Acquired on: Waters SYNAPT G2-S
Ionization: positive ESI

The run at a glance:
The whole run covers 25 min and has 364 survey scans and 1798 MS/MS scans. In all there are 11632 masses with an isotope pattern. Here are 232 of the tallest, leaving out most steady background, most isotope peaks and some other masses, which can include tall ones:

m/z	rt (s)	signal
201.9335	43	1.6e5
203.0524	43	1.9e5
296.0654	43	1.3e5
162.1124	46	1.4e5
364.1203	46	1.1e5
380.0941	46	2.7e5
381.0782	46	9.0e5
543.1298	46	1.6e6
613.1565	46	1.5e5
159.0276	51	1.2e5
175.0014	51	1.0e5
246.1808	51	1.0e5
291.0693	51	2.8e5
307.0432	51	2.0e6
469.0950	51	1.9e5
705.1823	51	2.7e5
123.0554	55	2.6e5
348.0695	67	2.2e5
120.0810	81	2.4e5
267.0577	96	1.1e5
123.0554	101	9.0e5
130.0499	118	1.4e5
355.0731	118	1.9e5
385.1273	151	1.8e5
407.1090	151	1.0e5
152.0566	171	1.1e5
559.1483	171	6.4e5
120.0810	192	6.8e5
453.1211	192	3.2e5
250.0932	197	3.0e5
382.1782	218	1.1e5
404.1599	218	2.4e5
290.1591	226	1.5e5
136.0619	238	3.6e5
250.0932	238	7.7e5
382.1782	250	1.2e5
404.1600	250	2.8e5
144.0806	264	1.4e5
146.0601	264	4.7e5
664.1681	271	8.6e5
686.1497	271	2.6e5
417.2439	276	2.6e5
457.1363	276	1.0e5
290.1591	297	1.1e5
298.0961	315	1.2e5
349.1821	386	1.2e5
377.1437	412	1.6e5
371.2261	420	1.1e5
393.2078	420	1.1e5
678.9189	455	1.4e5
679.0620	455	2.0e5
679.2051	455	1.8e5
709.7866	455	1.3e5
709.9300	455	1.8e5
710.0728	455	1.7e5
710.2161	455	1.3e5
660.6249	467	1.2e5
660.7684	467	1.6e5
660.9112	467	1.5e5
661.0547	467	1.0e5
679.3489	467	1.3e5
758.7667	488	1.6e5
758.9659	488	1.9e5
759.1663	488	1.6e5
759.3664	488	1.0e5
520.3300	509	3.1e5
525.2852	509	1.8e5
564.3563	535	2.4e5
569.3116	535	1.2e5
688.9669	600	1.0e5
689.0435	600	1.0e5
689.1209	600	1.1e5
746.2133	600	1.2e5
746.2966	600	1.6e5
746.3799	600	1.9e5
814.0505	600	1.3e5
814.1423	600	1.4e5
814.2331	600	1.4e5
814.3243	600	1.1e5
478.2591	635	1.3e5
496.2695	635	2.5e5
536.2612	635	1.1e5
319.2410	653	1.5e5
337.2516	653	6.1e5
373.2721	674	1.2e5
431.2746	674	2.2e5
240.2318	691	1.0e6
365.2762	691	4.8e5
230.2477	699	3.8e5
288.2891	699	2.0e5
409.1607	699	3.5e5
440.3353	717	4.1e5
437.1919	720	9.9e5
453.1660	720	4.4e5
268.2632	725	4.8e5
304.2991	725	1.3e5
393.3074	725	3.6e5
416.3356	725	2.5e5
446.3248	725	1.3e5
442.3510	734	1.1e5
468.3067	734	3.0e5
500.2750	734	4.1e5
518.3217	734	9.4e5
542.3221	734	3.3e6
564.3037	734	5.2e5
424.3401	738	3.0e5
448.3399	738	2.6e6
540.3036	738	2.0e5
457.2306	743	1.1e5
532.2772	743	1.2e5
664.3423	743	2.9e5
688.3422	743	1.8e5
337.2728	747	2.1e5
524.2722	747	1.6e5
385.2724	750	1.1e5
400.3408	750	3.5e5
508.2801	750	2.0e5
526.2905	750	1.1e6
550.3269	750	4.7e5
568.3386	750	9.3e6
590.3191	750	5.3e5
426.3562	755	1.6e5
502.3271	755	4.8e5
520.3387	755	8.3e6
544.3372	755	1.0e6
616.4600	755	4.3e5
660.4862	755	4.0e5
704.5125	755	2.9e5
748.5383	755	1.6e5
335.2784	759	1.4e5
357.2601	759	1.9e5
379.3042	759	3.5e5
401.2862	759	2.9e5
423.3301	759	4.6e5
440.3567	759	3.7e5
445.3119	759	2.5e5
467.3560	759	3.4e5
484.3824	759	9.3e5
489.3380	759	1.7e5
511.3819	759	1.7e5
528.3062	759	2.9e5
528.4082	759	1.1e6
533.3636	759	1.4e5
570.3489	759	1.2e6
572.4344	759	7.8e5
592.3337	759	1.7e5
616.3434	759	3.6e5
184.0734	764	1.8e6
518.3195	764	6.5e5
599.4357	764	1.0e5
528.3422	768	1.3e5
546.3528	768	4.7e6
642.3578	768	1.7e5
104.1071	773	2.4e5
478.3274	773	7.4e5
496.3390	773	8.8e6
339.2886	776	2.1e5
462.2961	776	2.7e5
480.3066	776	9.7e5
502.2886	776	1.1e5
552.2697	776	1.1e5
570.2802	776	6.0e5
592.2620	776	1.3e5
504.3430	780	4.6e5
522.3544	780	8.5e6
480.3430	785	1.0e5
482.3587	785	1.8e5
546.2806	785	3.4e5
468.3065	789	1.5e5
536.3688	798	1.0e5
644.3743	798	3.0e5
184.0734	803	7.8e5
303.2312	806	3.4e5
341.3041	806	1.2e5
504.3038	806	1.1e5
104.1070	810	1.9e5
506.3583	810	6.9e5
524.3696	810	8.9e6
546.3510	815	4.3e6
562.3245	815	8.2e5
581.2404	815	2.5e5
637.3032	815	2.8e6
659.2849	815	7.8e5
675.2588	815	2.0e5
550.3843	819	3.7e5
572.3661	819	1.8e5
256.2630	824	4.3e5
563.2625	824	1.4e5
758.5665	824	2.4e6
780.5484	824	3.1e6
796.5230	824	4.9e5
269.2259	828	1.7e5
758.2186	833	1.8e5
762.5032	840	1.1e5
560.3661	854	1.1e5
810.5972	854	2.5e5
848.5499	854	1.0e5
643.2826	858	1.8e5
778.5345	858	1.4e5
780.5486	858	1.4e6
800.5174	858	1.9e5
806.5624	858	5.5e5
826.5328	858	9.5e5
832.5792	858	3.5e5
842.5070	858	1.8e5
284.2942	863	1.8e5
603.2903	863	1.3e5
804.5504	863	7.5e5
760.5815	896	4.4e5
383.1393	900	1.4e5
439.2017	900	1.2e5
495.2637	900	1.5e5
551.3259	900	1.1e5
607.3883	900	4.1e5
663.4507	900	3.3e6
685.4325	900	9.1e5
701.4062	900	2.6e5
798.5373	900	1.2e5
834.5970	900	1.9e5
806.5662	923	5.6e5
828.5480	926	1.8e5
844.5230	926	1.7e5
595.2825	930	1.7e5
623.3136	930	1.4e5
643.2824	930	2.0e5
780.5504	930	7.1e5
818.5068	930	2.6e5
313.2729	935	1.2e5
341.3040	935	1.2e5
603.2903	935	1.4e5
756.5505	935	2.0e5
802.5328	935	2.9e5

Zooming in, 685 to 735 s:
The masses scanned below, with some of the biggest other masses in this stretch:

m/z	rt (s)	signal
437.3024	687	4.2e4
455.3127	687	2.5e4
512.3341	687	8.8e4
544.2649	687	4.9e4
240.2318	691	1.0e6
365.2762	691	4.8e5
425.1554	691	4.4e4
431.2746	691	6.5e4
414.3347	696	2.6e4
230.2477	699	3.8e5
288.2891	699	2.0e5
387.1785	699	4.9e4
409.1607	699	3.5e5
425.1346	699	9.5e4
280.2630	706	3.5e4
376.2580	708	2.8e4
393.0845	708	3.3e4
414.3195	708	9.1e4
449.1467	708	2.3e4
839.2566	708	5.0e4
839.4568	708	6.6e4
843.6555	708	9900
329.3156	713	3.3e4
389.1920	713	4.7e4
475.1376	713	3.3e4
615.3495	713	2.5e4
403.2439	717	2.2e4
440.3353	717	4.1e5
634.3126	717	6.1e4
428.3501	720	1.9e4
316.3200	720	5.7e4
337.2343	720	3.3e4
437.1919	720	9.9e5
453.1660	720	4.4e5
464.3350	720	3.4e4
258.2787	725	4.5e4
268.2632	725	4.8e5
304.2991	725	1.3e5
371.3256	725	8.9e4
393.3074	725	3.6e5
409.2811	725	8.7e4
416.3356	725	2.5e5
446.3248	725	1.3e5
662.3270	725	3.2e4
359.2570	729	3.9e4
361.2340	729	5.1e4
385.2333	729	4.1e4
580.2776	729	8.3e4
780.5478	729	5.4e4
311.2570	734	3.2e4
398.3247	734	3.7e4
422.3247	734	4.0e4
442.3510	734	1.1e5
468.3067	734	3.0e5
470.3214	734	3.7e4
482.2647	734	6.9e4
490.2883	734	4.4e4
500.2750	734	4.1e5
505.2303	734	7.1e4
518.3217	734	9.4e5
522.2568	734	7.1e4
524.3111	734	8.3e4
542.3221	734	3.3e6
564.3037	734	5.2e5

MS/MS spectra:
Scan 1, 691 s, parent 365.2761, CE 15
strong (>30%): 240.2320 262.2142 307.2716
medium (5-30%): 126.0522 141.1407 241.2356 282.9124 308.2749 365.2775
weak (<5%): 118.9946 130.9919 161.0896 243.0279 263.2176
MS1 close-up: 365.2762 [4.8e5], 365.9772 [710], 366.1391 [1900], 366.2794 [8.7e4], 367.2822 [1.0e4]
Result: Peaks explained: 307.2716 C17H36N2NaO+, 262.2142 C15H29NNaO+, 240.2320 C15H30NO+, 126.0522 C4H9NNaO2+. Lauramidopropyl betaine, CCCCCCCCCCCC(=O)NCCC[N+](C)(C)CC(=O)[O-] or a close isomer (C19H38N2O3, [M+Na]+). (p = 0.96)

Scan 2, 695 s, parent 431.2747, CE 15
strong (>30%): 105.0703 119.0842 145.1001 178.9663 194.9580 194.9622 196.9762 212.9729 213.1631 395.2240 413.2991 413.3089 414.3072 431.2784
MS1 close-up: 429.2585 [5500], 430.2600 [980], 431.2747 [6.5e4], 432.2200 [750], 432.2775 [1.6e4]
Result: Fragments with one fitting formula: 105.0703 C8H9+.

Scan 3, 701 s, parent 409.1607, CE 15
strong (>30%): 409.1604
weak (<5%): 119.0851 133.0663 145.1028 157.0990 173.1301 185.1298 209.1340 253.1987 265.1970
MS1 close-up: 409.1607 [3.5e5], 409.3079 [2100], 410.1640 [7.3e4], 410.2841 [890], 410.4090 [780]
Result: Fragments: 209.1340 C16H17+, 119.0851 C9H11+. Best ion formula, uncertain: C22H26NaO6+. (p = 0.82)

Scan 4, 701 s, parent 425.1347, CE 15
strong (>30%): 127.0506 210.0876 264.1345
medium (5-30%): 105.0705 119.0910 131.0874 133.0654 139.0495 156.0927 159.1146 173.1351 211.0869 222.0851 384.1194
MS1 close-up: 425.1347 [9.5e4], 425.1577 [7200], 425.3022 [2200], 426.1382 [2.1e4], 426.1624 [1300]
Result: Appears at about the same time as scan 3, and the two masses fit one molecule, C22H26O6, as [M+Na]+ there and [M+K]+ here. The ion is then C22H26KO6+.

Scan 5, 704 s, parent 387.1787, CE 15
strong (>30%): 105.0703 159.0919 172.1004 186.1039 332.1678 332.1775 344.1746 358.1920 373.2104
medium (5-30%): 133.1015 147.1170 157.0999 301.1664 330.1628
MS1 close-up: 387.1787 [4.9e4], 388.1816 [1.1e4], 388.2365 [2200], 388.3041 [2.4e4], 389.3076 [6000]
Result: Comes out with scan 3, and together they fit one molecule, C22H26O6, as [M+Na]+ there and [M+H]+ here. The ion is then C22H27O6+.

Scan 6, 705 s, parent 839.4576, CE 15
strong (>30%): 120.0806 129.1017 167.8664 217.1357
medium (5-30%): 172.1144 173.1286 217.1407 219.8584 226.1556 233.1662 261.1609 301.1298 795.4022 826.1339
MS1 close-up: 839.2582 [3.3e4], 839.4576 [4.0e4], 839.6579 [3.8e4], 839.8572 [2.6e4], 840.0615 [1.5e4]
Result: Fragments with one fitting formula: 120.0806 C8H10N+. Possible markers: 120.0806 (phenylalanine immonium). The spectrum may be mixed.

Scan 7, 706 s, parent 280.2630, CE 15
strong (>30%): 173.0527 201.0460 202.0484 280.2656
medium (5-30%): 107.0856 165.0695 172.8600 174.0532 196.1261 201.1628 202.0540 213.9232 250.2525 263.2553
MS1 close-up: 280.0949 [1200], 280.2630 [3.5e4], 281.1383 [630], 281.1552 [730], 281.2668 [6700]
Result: Mass differences fit CH2O to 250.2525. Fragments with one fitting formula: 107.0856 C8H11+.

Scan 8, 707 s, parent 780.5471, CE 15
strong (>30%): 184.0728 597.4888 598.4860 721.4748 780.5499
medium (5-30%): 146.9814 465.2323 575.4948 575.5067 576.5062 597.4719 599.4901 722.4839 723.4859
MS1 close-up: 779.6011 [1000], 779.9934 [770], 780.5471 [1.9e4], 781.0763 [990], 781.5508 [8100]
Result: Mass differences fit C3H9N to 721.4748. Assigned product ions: 721.4748 C39H71NaO8P+, 146.9814 C2H5NaO4P+. Best ion formula, uncertain: C42H80NNaO8P+. (p = 0.62) Likely class: Glycerophospholipids.

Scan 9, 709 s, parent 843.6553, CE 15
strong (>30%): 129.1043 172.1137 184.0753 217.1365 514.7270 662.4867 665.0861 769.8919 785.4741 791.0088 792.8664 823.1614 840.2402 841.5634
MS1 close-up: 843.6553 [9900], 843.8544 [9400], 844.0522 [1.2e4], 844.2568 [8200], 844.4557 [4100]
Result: No confident match or formula. The spectrum may be mixed.

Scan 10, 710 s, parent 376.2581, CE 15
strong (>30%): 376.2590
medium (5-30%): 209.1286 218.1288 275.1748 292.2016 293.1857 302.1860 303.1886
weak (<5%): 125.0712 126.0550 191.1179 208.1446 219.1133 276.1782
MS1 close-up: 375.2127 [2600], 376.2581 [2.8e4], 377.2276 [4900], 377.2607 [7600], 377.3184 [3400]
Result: Peaks explained: 302.1860 C17H24N3O2+, 292.2016 C16H26N3O2+. The ion is C21H34N3O3+. (p = 0.94) Likely class: Benzene and substituted derivatives.

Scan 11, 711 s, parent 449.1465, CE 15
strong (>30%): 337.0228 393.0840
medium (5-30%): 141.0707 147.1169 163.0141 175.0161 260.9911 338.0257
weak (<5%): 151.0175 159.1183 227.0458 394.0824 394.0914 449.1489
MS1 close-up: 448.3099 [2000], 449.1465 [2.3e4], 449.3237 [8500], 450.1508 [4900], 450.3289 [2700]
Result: Mass differences fit C4H8 to 393.0840. Best ion formula, uncertain: C19H31O8P2+. A better scan would help confirm this. (p = 0.71).
Structure candidates for C19H30O8P2 [M+H]+, most likely first: CC(C)(C)c1ccc(OP2(=O)OCC3(COP(=O)(O)OC3)CO2)c(C(C)(C)C)c1, p=32% | none of these, p=68%

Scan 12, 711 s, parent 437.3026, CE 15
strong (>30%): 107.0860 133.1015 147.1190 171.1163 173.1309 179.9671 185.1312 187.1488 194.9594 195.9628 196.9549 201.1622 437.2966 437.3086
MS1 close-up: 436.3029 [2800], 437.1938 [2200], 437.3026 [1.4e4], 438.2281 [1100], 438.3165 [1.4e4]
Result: Best ion formula, uncertain: C29H41O3+. This ion alone may not settle the call.

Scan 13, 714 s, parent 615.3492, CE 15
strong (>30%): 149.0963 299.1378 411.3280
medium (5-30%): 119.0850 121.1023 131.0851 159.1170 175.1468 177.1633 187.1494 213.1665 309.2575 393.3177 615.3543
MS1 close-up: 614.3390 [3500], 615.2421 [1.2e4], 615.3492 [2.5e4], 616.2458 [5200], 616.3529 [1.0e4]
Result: Fragments with one fitting formula: 159.1170 C12H15+, 131.0851 C10H11+, 121.1023 C9H13+.

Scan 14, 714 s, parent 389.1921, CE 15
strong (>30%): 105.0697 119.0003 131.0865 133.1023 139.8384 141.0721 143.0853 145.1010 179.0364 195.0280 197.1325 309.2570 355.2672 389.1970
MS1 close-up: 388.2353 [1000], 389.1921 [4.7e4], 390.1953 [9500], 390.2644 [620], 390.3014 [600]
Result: Fragments with one fitting formula: 145.1010 C11H13+, 143.0853 C11H11+, 133.1023 C10H13+, 131.0865 C10H11+, 105.0697 C8H9+.

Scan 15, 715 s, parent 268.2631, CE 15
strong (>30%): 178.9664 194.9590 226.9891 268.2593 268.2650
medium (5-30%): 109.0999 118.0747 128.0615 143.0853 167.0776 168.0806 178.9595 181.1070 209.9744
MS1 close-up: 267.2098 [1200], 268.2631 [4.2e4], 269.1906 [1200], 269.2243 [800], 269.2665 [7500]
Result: The ion is C17H34NO+. A better scan would help confirm this. Much of the strong signal is not assigned to this ion.

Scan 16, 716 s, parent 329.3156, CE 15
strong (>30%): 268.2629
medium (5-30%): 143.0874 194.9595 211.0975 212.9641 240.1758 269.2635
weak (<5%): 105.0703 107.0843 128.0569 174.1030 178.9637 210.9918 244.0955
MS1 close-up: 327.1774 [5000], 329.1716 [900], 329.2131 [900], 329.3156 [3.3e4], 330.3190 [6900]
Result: Likely N,N-dimethyl-3-(tetradecanoylamino)propan-1-amine oxide, CCCCCCCCCCCCCC(=O)NCCC[N+](C)(C)[O-] or a close isomer (C19H40N2O2, [M+H]+). (p = 0.76) Likely class: Fatty Acyls. A better scan would help confirm this.

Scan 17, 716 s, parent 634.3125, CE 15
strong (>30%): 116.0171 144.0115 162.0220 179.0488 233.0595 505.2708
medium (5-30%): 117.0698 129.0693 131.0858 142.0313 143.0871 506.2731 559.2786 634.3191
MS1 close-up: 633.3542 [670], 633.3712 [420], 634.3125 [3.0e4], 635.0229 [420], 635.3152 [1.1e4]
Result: Mass differences fit C5H7NO3 to 505.2708. Assigned ions: 162.0220 C5H8NO3S+, 144.0115 C5H6NO2S+, 129.0693 C10H9+, 116.0171 C4H6NOS+. Best ion formula, uncertain: C32H48N3O8S+. (p = 0.58)

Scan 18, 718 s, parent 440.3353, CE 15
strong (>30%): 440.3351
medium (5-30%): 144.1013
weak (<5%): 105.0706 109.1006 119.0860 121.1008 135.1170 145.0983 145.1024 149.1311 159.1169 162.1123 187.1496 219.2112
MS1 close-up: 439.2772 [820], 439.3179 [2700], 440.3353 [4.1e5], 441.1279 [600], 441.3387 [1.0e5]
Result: Assigned product ions: 162.1123 C7H16NO3+, 159.1169 C12H15+, 144.1013 C7H14NO2+, 135.1170 C10H15+, 121.1008 C9H13+, 109.1006 C8H13+. Likely formula C25H45NO5 ([M+H]+, ion C25H46NO5+). (p = 0.80).
Structure candidates for C25H45NO5 [M+H]+, most likely first: CCCCCC=CCC=CCCCCCC(O)CC(=O)OC(CCC(=O)[O-])[N+](C)(C)C (in silico), p=15% | none of these, p=85%

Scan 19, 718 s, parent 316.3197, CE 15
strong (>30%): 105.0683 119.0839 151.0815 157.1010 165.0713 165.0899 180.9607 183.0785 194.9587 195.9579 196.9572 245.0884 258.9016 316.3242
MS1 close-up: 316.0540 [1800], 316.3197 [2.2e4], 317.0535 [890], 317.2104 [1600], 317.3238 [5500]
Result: Best ion formula, uncertain: C19H42NO2+. A better scan would help confirm this. Much of the strong signal is not assigned to this ion.

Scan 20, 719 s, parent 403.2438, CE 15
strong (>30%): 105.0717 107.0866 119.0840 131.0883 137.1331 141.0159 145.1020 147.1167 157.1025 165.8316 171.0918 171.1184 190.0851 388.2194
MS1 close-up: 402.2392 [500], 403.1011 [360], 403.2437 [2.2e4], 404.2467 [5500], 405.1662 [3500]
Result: Peaks explained: 147.1167 C11H15+, 145.1020 C11H13+, 141.0159 C4H6NaO4+, 137.1331 C10H17+, 107.0866 C8H11+. Best ion formula, uncertain: C22H36NaO5+.

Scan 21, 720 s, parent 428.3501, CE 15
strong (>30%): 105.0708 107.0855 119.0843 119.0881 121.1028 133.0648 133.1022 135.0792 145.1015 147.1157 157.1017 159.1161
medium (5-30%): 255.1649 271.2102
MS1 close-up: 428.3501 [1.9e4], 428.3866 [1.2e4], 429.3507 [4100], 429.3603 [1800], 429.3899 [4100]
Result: Tentative formulas, best first: C28H46NO2+ 0.89. If right, neutral C28H45NO2, [M+H]+. Assuming C28H46NO2+: fragments: 159.1161 C12H15+, 157.1017 C12H13+, 145.1015 C11H13+, 133.1022 C10H13+, 107.0855 C8H11+, 105.0708 C8H9+.

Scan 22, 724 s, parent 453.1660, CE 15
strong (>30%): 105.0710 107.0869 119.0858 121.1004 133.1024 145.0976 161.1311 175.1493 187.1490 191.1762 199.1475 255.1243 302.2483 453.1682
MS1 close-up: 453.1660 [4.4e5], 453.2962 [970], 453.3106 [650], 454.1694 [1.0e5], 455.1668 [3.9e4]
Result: Best ion formula, uncertain: C24H30KO6+. This ion alone may not settle the call.

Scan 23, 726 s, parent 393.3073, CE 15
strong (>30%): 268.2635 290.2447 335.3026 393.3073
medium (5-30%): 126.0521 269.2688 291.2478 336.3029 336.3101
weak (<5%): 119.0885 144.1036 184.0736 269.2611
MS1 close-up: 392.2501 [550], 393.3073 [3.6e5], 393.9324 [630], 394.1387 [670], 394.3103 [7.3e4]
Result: Fragments: 335.3026 C19H40N2NaO+, 290.2447 C17H33NNaO+, 268.2635 C17H34NO+. Best ion formula, uncertain: C21H42N2NaO3+. (p = 0.51).
Structure candidates for C21H42N2O3 [M+Na]+, most likely first: Myristamidopropyl betaine, CCCCCCCCCCCCCC(=O)NCCC[N+](C)(C)CC(=O)[O-], p=50% | none of these, p=50%

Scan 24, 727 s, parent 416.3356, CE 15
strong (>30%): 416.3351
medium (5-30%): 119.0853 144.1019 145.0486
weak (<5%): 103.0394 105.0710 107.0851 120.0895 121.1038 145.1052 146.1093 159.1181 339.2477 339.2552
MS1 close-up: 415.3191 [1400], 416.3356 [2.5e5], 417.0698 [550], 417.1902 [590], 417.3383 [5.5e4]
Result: Probably CAR 16:0;O, C23H45NO5, as [M+H]+. A better scan would help confirm this. (p = 0.75)

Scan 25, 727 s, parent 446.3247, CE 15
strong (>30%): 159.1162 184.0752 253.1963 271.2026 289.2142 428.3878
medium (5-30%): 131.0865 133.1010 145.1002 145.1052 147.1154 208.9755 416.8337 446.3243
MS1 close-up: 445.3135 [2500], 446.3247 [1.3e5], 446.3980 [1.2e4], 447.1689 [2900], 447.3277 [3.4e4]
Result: Fragments with one fitting formula: 133.1010 C10H13+, 131.0865 C10H11+.

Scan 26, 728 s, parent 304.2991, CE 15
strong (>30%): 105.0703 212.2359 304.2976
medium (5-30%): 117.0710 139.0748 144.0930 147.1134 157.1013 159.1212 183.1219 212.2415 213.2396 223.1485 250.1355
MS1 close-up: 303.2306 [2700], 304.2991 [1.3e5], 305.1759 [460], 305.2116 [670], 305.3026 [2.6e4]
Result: Assigned product ions: 212.2359 C14H30N+, 117.0710 C9H9+, 105.0703 C8H9+. Best ion formula, uncertain: C21H38N+.

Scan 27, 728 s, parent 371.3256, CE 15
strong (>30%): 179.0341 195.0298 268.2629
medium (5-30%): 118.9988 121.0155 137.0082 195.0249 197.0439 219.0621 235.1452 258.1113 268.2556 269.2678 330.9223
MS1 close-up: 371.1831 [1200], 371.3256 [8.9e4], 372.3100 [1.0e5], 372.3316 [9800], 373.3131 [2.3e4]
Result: Appears at about the same time as scan 23, and the two masses fit one molecule, C21H42N2O3, as [M+Na]+ there and [M+H]+ here. So this ion is probably C21H43N2O3+.

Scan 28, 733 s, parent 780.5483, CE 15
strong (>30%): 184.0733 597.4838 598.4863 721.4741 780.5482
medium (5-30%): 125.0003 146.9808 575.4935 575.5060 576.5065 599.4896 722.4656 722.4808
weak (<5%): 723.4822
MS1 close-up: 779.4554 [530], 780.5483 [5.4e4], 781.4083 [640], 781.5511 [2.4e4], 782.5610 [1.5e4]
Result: Mass differences fit C3H9N to 721.4741. Fragments: 721.4741 C39H71NaO8P+, 575.5060 C37H67O4+, 146.9808 C2H5NaO4P+. Best ion formula, uncertain: C42H80NNaO8P+. (p = 0.62) Likely class: Glycerophospholipids.

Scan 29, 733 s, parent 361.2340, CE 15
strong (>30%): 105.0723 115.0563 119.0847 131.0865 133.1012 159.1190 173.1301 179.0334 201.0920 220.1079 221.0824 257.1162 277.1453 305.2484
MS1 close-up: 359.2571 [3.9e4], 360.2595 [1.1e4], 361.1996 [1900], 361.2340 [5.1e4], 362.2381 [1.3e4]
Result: Assigned ions: 305.2484 C20H33O2+, 221.0824 C12H13O4+, 201.0920 C13H13O2+, 179.0334 C9H7O4+, 133.1012 C10H13+, 131.0865 C10H11+. Best ion formula, uncertain: C22H33O4+. Much of the strong signal is not assigned to this ion.

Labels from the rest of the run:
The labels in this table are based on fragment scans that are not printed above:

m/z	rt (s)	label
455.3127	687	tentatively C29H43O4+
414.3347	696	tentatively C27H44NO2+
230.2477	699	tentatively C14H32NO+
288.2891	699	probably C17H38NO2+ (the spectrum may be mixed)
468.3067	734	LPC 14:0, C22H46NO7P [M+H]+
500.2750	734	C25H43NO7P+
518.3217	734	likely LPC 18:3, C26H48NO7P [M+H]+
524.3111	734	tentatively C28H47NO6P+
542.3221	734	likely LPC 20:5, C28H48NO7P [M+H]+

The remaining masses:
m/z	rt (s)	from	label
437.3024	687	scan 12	tentatively C29H41O3+
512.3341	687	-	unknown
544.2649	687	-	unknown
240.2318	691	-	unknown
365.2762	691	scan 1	Lauramidopropyl betaine or an isomer, C19H38N2O3 [M+Na]+, usually a lab contaminant
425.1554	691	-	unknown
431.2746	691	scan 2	unknown
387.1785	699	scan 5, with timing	probably [M+H]+ of the molecule that gives 409.1607 (tentatively C22H26O6)
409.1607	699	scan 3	tentatively C22H26NaO6+, which with 387.1785 and 425.1346 fits [M+Na]+ of C22H26O6
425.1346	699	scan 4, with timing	probably [M+K]+ of the molecule that gives 409.1607 (tentatively C22H26O6)
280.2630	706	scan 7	unknown
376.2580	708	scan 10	C21H34N3O3+
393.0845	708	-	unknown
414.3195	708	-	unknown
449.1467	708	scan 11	tentatively C19H31O8P2+
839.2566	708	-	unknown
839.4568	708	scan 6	unknown
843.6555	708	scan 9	unknown
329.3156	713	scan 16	likely N,N-dimethyl-3-(tetradecanoylamino)propan-1-amine oxide or an isomer, C19H40N2O2 [M+H]+, usually a lab contaminant
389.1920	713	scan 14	unknown
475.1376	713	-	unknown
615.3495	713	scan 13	unknown
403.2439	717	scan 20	tentatively C22H36NaO5+
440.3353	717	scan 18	probably C25H45NO5 [M+H]+
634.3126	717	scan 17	tentatively C32H48N3O8S+
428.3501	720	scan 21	unknown
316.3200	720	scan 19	tentatively C19H42NO2+ (the spectrum may be mixed)
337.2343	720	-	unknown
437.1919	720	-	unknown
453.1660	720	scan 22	tentatively C24H30KO6+
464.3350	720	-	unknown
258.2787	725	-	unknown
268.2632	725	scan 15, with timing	C17H34NO+, probably an in-source fragment of the molecule that gives 393.3074 (tentatively C21H42N2O3)
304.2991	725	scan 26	tentatively C21H38N+
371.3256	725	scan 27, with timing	probably [M+H]+ of the molecule that gives 393.3074 (tentatively C21H42N2O3)
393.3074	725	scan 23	tentatively C21H42N2NaO3+, which with 371.3256, 409.2811 and 268.2632 fits [M+Na]+ of C21H42N2O3
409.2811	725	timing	probably [M+K]+ of the molecule that gives 393.3074 (tentatively C21H42N2O3)
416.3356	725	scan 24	likely CAR 16:0;O, C23H45NO5 [M+H]+
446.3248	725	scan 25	unknown
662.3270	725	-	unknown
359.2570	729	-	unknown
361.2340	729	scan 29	tentatively C22H33O4+ (the spectrum may be mixed)
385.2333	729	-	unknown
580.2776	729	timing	probably [M+K]+ of the molecule that gives 542.3221 (likely LPC 20:5)
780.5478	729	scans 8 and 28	tentatively C42H80NNaO8P+
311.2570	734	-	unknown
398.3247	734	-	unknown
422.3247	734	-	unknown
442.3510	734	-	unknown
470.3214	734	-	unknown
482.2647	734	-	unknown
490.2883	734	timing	probably [M+Na]+ of the molecule that gives 468.3067 (LPC 14:0)
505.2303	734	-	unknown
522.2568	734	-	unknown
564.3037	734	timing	probably [M+Na]+ of the molecule that gives 542.3221 (likely LPC 20:5)

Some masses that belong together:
- At 699 s, 3 masses probably come from one molecule, C22H26O6: 409.1607 [M+Na]+, 387.1785 [M+H]+ and 425.1346 [M+K]+.
- At 725 s, 4 masses probably come from one molecule, C21H42N2O3: 393.3074 [M+Na]+, 371.3256 [M+H]+, 409.2811 [M+K]+ and 268.2632 fragment.
- At 734 s, 3 masses probably come from one molecule, likely LPC 20:5 (C28H48NO7P): 542.3221 [M+H]+, 564.3037 [M+Na]+ and 580.2776 [M+K]+.
- At 734 s, 2 masses probably come from one molecule, LPC 14:0 (C22H46NO7P): 468.3067 [M+H]+ and 490.2883 [M+Na]+.